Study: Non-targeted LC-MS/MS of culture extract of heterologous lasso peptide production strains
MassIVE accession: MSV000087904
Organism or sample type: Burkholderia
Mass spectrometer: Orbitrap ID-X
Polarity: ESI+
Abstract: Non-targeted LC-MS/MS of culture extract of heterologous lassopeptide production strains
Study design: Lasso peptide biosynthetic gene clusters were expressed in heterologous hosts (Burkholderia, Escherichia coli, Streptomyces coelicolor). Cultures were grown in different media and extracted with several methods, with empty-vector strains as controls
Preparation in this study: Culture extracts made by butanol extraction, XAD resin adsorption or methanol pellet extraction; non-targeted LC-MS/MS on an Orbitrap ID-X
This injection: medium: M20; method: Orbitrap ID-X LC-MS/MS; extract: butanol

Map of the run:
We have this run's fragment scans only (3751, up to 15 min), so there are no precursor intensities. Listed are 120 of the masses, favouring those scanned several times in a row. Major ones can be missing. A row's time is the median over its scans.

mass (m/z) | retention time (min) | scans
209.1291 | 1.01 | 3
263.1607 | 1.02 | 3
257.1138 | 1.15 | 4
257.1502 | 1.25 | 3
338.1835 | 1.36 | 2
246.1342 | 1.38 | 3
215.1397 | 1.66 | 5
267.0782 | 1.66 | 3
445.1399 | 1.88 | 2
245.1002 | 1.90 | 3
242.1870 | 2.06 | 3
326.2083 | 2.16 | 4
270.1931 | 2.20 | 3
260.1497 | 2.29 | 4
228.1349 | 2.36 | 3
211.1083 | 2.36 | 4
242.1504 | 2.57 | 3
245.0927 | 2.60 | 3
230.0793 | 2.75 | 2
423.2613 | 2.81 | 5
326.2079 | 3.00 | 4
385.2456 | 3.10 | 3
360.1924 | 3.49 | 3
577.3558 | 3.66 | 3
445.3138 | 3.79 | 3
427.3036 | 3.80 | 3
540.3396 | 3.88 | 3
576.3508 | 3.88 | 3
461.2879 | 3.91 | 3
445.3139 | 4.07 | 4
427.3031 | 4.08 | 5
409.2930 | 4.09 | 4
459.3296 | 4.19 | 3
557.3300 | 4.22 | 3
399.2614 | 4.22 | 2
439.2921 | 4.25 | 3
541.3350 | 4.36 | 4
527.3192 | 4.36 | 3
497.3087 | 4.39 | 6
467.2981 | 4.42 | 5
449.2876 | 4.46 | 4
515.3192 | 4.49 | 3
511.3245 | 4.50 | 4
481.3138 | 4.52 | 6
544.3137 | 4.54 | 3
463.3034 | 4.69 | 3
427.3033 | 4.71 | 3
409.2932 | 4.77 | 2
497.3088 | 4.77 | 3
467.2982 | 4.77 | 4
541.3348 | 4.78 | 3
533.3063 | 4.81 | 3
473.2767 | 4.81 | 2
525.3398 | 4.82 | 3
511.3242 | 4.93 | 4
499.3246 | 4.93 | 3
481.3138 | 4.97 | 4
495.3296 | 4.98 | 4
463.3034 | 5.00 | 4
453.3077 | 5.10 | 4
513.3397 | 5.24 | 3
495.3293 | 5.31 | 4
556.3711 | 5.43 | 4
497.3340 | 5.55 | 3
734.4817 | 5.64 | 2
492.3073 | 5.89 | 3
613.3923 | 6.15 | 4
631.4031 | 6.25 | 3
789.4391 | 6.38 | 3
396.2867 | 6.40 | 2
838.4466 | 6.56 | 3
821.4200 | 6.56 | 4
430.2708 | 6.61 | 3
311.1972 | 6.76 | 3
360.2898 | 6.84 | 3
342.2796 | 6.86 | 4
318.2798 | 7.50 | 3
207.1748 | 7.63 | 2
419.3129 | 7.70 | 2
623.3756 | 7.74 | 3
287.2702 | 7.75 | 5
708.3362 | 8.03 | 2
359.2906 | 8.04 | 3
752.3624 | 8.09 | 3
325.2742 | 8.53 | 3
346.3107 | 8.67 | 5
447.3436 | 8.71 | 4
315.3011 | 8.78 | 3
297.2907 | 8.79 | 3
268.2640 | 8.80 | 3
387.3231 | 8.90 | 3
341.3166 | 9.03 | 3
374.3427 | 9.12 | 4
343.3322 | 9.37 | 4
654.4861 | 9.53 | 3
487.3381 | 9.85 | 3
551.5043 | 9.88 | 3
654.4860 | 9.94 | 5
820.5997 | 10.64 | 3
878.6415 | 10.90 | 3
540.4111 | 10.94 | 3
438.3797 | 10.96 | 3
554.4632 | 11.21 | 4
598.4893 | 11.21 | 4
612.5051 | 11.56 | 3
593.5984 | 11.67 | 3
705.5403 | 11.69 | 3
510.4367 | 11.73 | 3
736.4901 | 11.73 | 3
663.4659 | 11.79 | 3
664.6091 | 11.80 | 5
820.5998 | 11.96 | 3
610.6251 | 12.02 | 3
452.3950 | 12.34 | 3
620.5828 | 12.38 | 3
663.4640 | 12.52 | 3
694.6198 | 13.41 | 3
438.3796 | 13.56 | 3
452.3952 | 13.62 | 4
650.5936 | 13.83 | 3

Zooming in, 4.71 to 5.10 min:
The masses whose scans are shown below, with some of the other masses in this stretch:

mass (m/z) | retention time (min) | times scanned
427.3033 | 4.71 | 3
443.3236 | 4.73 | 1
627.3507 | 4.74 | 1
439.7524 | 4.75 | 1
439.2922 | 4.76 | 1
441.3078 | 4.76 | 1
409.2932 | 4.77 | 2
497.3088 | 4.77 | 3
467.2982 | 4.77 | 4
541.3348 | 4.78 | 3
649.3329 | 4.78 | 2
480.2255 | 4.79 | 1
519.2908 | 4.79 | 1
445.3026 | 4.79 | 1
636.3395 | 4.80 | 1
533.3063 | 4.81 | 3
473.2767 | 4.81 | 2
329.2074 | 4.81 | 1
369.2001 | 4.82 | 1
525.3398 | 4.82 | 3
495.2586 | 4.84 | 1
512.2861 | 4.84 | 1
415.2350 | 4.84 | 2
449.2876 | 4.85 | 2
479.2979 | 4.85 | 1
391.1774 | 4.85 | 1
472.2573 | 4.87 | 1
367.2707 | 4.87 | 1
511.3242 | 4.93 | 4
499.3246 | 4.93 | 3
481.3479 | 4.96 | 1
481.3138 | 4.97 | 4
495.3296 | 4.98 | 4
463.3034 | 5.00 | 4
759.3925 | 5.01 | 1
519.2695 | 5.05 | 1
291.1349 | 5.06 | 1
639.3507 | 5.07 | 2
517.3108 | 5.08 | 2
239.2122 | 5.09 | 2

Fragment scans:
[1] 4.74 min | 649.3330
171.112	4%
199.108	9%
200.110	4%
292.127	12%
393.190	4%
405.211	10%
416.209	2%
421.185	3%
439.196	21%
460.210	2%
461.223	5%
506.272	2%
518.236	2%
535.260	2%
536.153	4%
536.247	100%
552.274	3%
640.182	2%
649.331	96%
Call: Tentatively Isoleucine, L-prolyl-phenylalanyl-prolylglycyl-prolyl-, CCC(C)C(NC(=O)C1CCCN1C(=O)CNC(=O)C1CCCN1C(=O)C(Cc1ccccc1)NC(=O)C1CCCN1)C(=O)O or a related isomer (C32H46N6O7, [M+Na]+). Estimated probability 0.67.
Assigned peaks: m/z 199.108 C9H15N2O3+; m/z 292.127 C12H19N3NaO4+; m/z 536.247 C26H35N5NaO6+; m/z 649.331 C32H46N6NaO7+ (precursor)

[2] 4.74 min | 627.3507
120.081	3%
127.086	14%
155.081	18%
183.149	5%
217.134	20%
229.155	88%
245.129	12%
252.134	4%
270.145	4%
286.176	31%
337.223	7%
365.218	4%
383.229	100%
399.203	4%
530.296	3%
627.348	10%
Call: Elutes with scan 1, and together they fit one molecule, C32H46N6O7, as [M+Na]+ there and [M+H]+ here. Likely Isoleucine, L-prolyl-phenylalanyl-prolylglycyl-prolyl-, CCC(C)C(NC(=O)C1CCCN1C(=O)CNC(=O)C1CCCN1C(=O)C(Cc1ccccc1)NC(=O)C1CCCN1)C(=O)O or a close isomer (C32H46N6O7, [M+H]+). Estimated probability 0.72.
Assigned peaks: m/z 127.086 C6H11N2O+; m/z 155.081 C7H11N2O2+; m/z 183.149 C10H19N2O+; m/z 217.134 C13H17N2O+; m/z 229.155 C11H21N2O3+; m/z 245.129 C14H17N2O2+; m/z 270.145 C12H20N3O4+; m/z 286.176 C13H24N3O4+; m/z 383.229 C18H31N4O5+; m/z 399.203 C21H27N4O4+; m/z 627.348 C32H47N6O7+ (precursor)

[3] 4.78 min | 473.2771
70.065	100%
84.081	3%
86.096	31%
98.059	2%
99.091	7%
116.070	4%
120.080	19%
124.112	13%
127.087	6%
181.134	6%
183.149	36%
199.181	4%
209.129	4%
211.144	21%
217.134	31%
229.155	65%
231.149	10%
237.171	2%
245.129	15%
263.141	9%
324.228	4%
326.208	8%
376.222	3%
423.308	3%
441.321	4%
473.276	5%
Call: Likely formula C25H36N4O5 ([M+H]+, ion C25H37N4O5+). Estimated probability 0.90.
Ranked candidates for C25H36N4O5 [M+H]+: CCC(C)C(NC(=O)C1CCCN1C(=O)C(Cc1ccccc1)NC(=O)C1CCCN1)C(=O)O (in silico), p=16%; CC(C)CC(NC(=O)C1CCCN1C(=O)C(Cc1ccccc1)NC(=O)C1CCCN1)C(=O)O (in silico), p=5%; something else, p=79%
Assigned peaks: m/z 70.065 C4H8N+; m/z 86.096 C5H12N+; m/z 99.091 C5H11N2+; m/z 116.070 C5H10NO2+; m/z 120.080 C8H10N+; m/z 124.112 C8H14N+; m/z 127.087 C6H11N2O+; m/z 181.134 C10H17N2O+; m/z 183.149 C10H19N2O+; m/z 199.181 C11H23N2O+; m/z 209.129 C11H17N2O2+; m/z 211.144 C11H19N2O2+; m/z 217.134 C13H17N2O+; m/z 229.155 C11H21N2O3+; m/z 231.149 C14H19N2O+; m/z 245.129 C14H17N2O2+; m/z 326.208 C16H28N3O4+; m/z 473.276 C25H37N4O5+ (precursor)

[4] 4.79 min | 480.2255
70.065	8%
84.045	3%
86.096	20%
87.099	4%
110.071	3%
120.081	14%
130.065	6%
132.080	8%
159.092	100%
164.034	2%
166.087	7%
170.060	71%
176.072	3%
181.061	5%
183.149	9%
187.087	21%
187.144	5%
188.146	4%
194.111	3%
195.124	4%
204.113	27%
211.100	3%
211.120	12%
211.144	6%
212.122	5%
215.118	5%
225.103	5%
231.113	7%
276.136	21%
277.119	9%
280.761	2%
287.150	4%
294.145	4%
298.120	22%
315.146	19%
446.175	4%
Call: Likely formula C25H29N5O5 ([M+H]+, ion C25H30N5O5+). Estimated probability 1.00. Class: Polypeptides.
Ranked candidates for C25H29N5O5 [M+H]+: NC(=O)CCC(NC(=O)C(N)Cc1c[nH]c2ccccc12)C(=O)NC(Cc1ccccc1)C(=O)O, p=50%; something else, p=50%
Assigned peaks: m/z 70.065 C4H8N+; m/z 86.096 C5H12N+; m/z 120.081 C8H10N+; m/z 130.065 C9H8N+; m/z 132.080 C9H10N+; m/z 159.092 C10H11N2+; m/z 166.087 C9H12NO2+; m/z 170.060 C11H8NO+; m/z 181.061 C8H9N2O3+; m/z 183.149 C10H19N2O+; m/z 187.087 C11H11N2O+; m/z 187.144 C9H19N2O2+; m/z 195.124 C9H15N4O+; m/z 204.113 C11H14N3O+; m/z 211.144 C11H19N2O2+; m/z 215.118 C13H15N2O+; m/z 225.103 C14H13N2O+; m/z 231.113 C13H15N2O2+; m/z 277.119 C14H17N2O4+; m/z 287.150 C15H19N4O2+; m/z 315.146 C16H19N4O3+

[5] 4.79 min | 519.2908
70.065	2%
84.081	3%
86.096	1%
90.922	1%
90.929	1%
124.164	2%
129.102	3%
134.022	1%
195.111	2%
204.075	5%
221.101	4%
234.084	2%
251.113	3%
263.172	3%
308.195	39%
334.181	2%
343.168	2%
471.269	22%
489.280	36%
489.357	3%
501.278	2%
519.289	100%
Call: Ion formula probably C23H40N6NaO6+. Estimated probability 0.51.
Assigned peaks: m/z 70.065 C4H8N+; m/z 84.081 C5H10N+; m/z 129.102 C6H13N2O+; m/z 204.075 C8H11N3NaO2+; m/z 221.101 C8H14N4NaO2+; m/z 308.195 C14H27N3NaO3+; m/z 471.269 C22H36N6NaO4+ (CH4O2 lost); m/z 489.280 C22H38N6NaO5+ (CH2O lost); m/z 501.278 C23H38N6NaO5+ (H2O lost); m/z 519.289 C23H40N6NaO6+ (precursor)

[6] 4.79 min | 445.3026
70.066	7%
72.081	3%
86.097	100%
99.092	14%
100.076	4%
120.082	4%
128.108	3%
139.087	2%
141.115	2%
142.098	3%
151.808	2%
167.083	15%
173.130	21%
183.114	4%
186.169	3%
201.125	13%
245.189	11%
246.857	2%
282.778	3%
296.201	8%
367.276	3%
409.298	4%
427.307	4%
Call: Likely formula C21H40N4O6 ([M+H]+, ion C21H41N4O6+). Estimated probability 0.92.
Assigned peaks: m/z 70.066 C4H8N+; m/z 86.097 C5H12N+; m/z 99.092 C5H11N2+; m/z 201.125 C12H15N3+•; m/z 296.201 C20H26NO+

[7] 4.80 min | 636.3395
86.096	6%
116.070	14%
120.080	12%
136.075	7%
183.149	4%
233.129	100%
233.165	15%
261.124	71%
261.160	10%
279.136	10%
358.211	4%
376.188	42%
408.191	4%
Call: Likely formula C34H45N5O7 ([M+H]+, ion C34H46N5O7+). Estimated probability 1.00.
Ranked candidates for C34H45N5O7 [M+H]+: CC(C)CC(NC(=O)C(N)Cc1ccccc1)C(=O)N1CCCC1C(=O)NC(Cc1ccc(O)cc1)C(=O)N1CCCC1C(=O)O (in silico), p=6%; CCC(C)C(NC(=O)C(N)Cc1ccccc1)C(=O)N1CCCC1C(=O)NC(Cc1ccc(O)cc1)C(=O)N1CCCC1C(=O)O (in silico), p=5%; something else, p=89%
Assigned peaks: m/z 86.096 C5H12N+; m/z 116.070 C5H10NO2+; m/z 120.080 C8H10N+; m/z 136.075 C8H10NO+; m/z 183.149 C10H19N2O+; m/z 233.129 C13H17N2O2+; m/z 233.165 C14H21N2O+; m/z 261.124 C14H17N2O3+; m/z 261.160 C15H21N2O2+; m/z 279.136 C17H17N3O+•; m/z 408.191 C23H26N3O4+

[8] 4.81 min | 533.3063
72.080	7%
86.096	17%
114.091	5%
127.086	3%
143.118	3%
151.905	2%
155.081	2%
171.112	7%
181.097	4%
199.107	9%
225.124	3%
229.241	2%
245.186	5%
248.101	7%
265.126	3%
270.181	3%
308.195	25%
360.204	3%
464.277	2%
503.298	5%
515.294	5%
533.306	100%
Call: Mass differences fit H2O to 515.294. Small ions: 143.118 C7H15N2O+, 86.096 C5H12N+, 72.080 C4H10N+. Tentative formulas, best first: C24H42N6NaO6+, score 0.19. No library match.

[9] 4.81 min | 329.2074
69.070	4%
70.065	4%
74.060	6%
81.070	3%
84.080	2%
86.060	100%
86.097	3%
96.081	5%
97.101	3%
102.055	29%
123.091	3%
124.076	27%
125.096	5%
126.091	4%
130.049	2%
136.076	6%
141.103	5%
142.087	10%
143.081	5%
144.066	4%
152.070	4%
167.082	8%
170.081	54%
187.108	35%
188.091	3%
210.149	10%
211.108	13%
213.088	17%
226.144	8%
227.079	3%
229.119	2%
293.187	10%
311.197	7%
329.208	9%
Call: Composition C16H29N2O5+; not identified further. Estimated probability 0.99. Class: Carboxylic acids and derivatives.
Ranked candidates for C16H30N2O6 [M+H-H2O]+: CCCCCC(O)CC(=O)NCCCC(=O)NC(C(=O)O)C(C)O (in silico), p=13%; something else, p=87%
Assigned peaks: m/z 70.065 C4H8N+; m/z 74.060 C3H8NO+; m/z 86.060 C4H8NO+; m/z 96.081 C6H10N+; m/z 102.055 C4H8NO2+; m/z 124.076 C7H10NO+; m/z 125.096 C8H13O+; m/z 136.076 C8H10NO+; m/z 141.103 C7H13N2O+; m/z 142.087 C7H12NO2+; m/z 143.081 C6H11N2O2+; m/z 167.082 C8H11N2O2+; m/z 170.081 C8H12NO3+; m/z 187.108 C8H15N2O3+; m/z 210.149 C12H20NO2+; m/z 211.108 C10H15N2O3+; m/z 213.088 C9H13N2O4+; m/z 226.144 C12H20NO3+; m/z 293.187 C16H25N2O3+ (2 H2O lost); m/z 311.197 C16H27N2O4+ (H2O lost); m/z 329.208 C16H29N2O5+ (precursor)

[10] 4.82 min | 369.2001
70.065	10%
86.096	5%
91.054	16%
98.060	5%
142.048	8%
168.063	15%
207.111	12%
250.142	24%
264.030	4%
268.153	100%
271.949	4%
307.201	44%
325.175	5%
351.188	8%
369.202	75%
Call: Ion formula probably C16H30N2NaO6+. Estimated probability 0.81.
Assigned peaks: m/z 70.065 C4H8N+; m/z 86.096 C5H12N+; m/z 91.054 C7H7+; m/z 98.060 C5H8NO+; m/z 142.048 C4H9NNaO3+; m/z 168.063 C6H11NNaO3+; m/z 207.111 C9H16N2NaO2+; m/z 250.142 C12H21NNaO3+; m/z 307.201 C15H28N2NaO3+ (CH2O3 lost); m/z 351.188 C16H28N2NaO5+ (H2O lost); m/z 369.202 C16H30N2NaO6+ (precursor)

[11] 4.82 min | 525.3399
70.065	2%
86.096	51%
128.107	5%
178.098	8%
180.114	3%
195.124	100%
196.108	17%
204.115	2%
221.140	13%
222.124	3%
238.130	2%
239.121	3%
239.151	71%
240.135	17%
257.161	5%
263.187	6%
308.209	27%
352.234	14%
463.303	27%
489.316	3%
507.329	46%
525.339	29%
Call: Ion formula probably C25H45N6O6+. Estimated probability 0.65.
Assigned peaks: m/z 86.096 C5H12N+; m/z 128.107 C7H14NO+; m/z 178.098 C9H12N3O+; m/z 195.124 C9H15N4O+; m/z 196.108 C9H14N3O2+; m/z 239.151 C11H19N4O2+; m/z 240.135 C11H18N3O3+; m/z 257.161 C11H21N4O3+; m/z 263.187 C14H23N4O+; m/z 308.209 C15H26N5O2+; m/z 352.234 C17H30N5O3+; m/z 463.303 C23H39N6O4+ (C2H6O2 lost); m/z 507.329 C25H43N6O5+ (H2O lost); m/z 525.339 C25H45N6O6+ (precursor)

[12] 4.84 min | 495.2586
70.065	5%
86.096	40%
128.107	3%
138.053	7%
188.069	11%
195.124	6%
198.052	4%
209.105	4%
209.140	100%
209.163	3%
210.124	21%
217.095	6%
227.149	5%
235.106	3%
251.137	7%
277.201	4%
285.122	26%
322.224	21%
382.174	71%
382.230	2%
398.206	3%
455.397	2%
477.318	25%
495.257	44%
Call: Elutes with scan 3, and together they fit one molecule, C25H36N4O5, as [M+H]+ there and [M+Na]+ here. So this ion is probably C25H36N4NaO5+.
Ranked candidates for C25H36N4O5 [M+Na]+: CCC(C)C(NC(=O)C1CCCN1C(=O)C(Cc1ccccc1)NC(=O)C1CCCN1)C(=O)O (in silico), p=16%; CC(C)CC(NC(=O)C1CCCN1C(=O)C(Cc1ccccc1)NC(=O)C1CCCN1)C(=O)O (in silico), p=4%; something else, p=80%
Assigned peaks: m/z 70.065 C4H8N+; m/z 86.096 C5H12N+; m/z 138.053 C5H9NNaO2+; m/z 188.069 C9H11NNaO2+; m/z 195.124 C9H15N4O+; m/z 198.052 C10H9NNaO2+; m/z 209.140 C10H17N4O+; m/z 210.124 C10H16N3O2+; m/z 217.095 C10H14N2NaO2+; m/z 251.137 C11H20N2NaO3+; m/z 285.122 C14H18N2NaO3+; m/z 322.224 C19H29N3Na+; m/z 382.174 C19H25N3NaO4+; m/z 495.257 C25H36N4NaO5+ (precursor)

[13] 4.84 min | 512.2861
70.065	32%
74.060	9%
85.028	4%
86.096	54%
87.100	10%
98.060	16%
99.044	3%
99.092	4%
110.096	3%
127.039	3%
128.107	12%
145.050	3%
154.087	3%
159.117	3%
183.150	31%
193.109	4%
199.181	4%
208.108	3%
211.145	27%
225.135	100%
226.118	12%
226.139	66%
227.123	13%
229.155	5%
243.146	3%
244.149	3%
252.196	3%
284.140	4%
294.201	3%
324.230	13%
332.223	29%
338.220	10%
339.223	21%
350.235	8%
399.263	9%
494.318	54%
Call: Composition C26H42NO9+; not identified further. This scan alone may not settle the call. Estimated probability 0.98.
Assigned peaks: m/z 70.065 C4H8N+; m/z 74.060 C3H8NO+; m/z 85.028 C4H5O2+; m/z 86.096 C5H12N+; m/z 98.060 C5H8NO+; m/z 128.107 C7H14NO+; m/z 225.135 C12H19NO3+•; m/z 324.230 C19H32O4+•; m/z 332.223 C20H30NO3+

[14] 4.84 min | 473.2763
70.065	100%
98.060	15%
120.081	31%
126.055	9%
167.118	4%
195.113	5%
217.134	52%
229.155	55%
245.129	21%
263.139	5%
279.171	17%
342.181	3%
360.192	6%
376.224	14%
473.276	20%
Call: Likely formula C25H36N4O5 ([M+H]+, ion C25H37N4O5+). Estimated probability 0.91. Class: Polypeptides.
Ranked candidates for C25H36N4O5 [M+H]+: CCC(C)C(NC(=O)C1CCCN1C(=O)C(Cc1ccccc1)NC(=O)C1CCCN1)C(=O)O (in silico), p=16%; CC(C)CC(NC(=O)C1CCCN1C(=O)C(Cc1ccccc1)NC(=O)C1CCCN1)C(=O)O (in silico), p=5%; something else, p=79%
Assigned peaks: m/z 70.065 C4H8N+; m/z 98.060 C5H8NO+; m/z 120.081 C8H10N+; m/z 126.055 C6H8NO2+; m/z 167.118 C9H15N2O+; m/z 195.113 C10H15N2O2+; m/z 217.134 C13H17N2O+; m/z 229.155 C11H21N2O3+; m/z 245.129 C14H17N2O2+; m/z 263.139 C14H19N2O3+; m/z 279.171 C15H23N2O3+; m/z 360.192 C19H26N3O4+; m/z 376.224 C20H30N3O4+ (C5H7NO lost); m/z 473.276 C25H37N4O5+ (precursor)

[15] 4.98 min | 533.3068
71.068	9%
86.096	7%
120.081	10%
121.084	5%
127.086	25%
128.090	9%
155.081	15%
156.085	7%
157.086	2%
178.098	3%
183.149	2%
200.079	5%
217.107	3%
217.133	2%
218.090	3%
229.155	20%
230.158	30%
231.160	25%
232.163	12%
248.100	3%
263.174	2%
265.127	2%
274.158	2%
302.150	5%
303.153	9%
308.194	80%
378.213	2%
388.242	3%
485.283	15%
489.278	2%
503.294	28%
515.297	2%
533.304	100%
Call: Ion formula probably C24H42N6NaO6+. Estimated probability 0.83. Class: Carboxylic acids and derivatives. Another ion of the same compound would help confirm this.
Assigned peaks: m/z 86.096 C5H12N+; m/z 120.081 C8H10N+; m/z 127.086 C6H11N2O+; m/z 155.081 C7H11N2O2+; m/z 200.079 C9H11N3NaO+; m/z 218.090 C9H13N3NaO2+; m/z 229.155 C11H21N2O3+; m/z 230.158 C7H21N5NaO2+; m/z 302.150 C16H20N3O3+; m/z 485.283 C23H38N6NaO4+ (CH4O2 lost); m/z 503.294 C23H40N6NaO5+ (CH2O lost); m/z 533.304 C24H42N6NaO6+ (precursor)

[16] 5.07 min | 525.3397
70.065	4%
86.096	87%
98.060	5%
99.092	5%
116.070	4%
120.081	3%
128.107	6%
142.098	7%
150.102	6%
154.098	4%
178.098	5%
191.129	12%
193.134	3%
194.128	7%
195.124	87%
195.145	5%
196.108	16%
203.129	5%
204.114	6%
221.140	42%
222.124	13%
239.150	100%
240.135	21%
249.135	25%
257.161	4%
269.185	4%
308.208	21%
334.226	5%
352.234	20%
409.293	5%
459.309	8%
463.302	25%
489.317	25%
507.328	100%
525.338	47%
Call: Ion formula probably C25H45N6O6+. Estimated probability 0.65.
Assigned peaks: m/z 86.096 C5H12N+; m/z 98.060 C5H8NO+; m/z 99.092 C5H11N2+; m/z 128.107 C7H14NO+; m/z 142.098 C6H12N3O+; m/z 150.102 C8H12N3+; m/z 178.098 C9H12N3O+; m/z 191.129 C10H15N4+; m/z 194.128 C10H16N3O+; m/z 195.124 C9H15N4O+; m/z 195.145 C6H19N4O3+; m/z 196.108 C9H14N3O2+; m/z 203.129 C11H15N4+; m/z 204.114 C11H14N3O+; m/z 222.124 C11H16N3O2+; m/z 239.150 C11H19N4O2+; m/z 240.135 C11H18N3O3+; m/z 249.135 C12H17N4O2+; m/z 257.161 C11H21N4O3+; m/z 352.234 C17H30N5O3+; m/z 409.293 C20H37N6O3+; m/z 459.309 C24H39N6O3+; m/z 463.302 C23H39N6O4+ (C2H6O2 lost); m/z 489.317 C25H41N6O4+ (2 H2O lost); m/z 507.328 C25H43N6O5+ (H2O lost); m/z 525.338 C25H45N6O6+ (precursor)

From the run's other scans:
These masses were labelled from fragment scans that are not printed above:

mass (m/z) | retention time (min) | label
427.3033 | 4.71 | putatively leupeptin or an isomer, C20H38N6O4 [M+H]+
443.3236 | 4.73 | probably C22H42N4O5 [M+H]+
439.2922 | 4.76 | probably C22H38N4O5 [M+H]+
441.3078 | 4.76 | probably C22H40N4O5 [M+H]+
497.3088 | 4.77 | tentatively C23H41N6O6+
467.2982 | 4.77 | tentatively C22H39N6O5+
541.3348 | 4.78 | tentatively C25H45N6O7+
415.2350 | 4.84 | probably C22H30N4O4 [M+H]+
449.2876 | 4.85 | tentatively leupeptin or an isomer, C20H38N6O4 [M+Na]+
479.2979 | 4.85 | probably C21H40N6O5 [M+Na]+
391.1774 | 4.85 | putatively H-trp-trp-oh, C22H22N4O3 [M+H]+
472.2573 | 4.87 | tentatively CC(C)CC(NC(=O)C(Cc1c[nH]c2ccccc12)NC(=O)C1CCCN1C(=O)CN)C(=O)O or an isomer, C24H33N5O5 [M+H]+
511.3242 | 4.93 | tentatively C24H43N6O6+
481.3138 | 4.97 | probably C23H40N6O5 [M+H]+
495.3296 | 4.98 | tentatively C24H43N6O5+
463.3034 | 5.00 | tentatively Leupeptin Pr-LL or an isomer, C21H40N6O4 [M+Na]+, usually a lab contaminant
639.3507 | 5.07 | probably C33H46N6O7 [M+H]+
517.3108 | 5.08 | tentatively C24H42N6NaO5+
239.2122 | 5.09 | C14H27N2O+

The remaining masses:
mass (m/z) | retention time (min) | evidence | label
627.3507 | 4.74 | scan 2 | likely Isoleucine, L-prolyl-phenylalanyl-prolylglycyl-prolyl- or an isomer, C32H46N6O7 [M+H]+
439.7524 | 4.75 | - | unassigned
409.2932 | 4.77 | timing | probably [M+H-H2O]+ of the molecule that gives 427.3033 (putatively leupeptin or an isomer)
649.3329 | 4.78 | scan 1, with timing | probably [M+Na]+ of the molecule that gives 627.3507 (C32H46N6O7)
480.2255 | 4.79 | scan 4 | probably C25H29N5O5 [M+H]+
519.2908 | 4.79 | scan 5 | tentatively C23H40N6NaO6+
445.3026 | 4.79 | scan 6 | probably C21H40N4O6 [M+H]+
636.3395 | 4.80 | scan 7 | probably C34H45N5O7 [M+H]+
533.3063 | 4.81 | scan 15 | tentatively C24H42N6NaO6+
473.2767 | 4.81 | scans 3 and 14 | probably C25H36N4O5 [M+H]+
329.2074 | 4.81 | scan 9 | C16H29N2O5+
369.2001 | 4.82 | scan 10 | tentatively C16H30N2NaO6+
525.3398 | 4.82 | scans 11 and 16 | tentatively C25H45N6O6+
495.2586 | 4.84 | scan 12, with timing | probably [M+Na]+ of the molecule that gives 473.2767 (C25H36N4O5)
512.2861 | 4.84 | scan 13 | probably C26H42NO9+
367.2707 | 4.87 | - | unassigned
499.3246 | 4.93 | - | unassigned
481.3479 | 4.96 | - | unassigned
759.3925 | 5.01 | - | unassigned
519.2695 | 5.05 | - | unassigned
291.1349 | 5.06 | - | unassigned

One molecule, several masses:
- At 4.71 min, 2 masses probably come from one molecule, putatively leupeptin or an isomer (C20H38N6O4): 427.3033 [M+H]+ and 409.2932 [M+H-H2O]+.
- At 4.74 min, 2 masses probably come from one molecule, likely Isoleucine, L-prolyl-phenylalanyl-prolylglycyl-prolyl- or an isomer (C32H46N6O7): 627.3507 [M+H]+ and 649.3329 [M+Na]+.
- At 4.81 min, 2 masses probably come from one molecule, C25H36N4O5: 473.2767 [M+H]+ and 495.2586 [M+Na]+.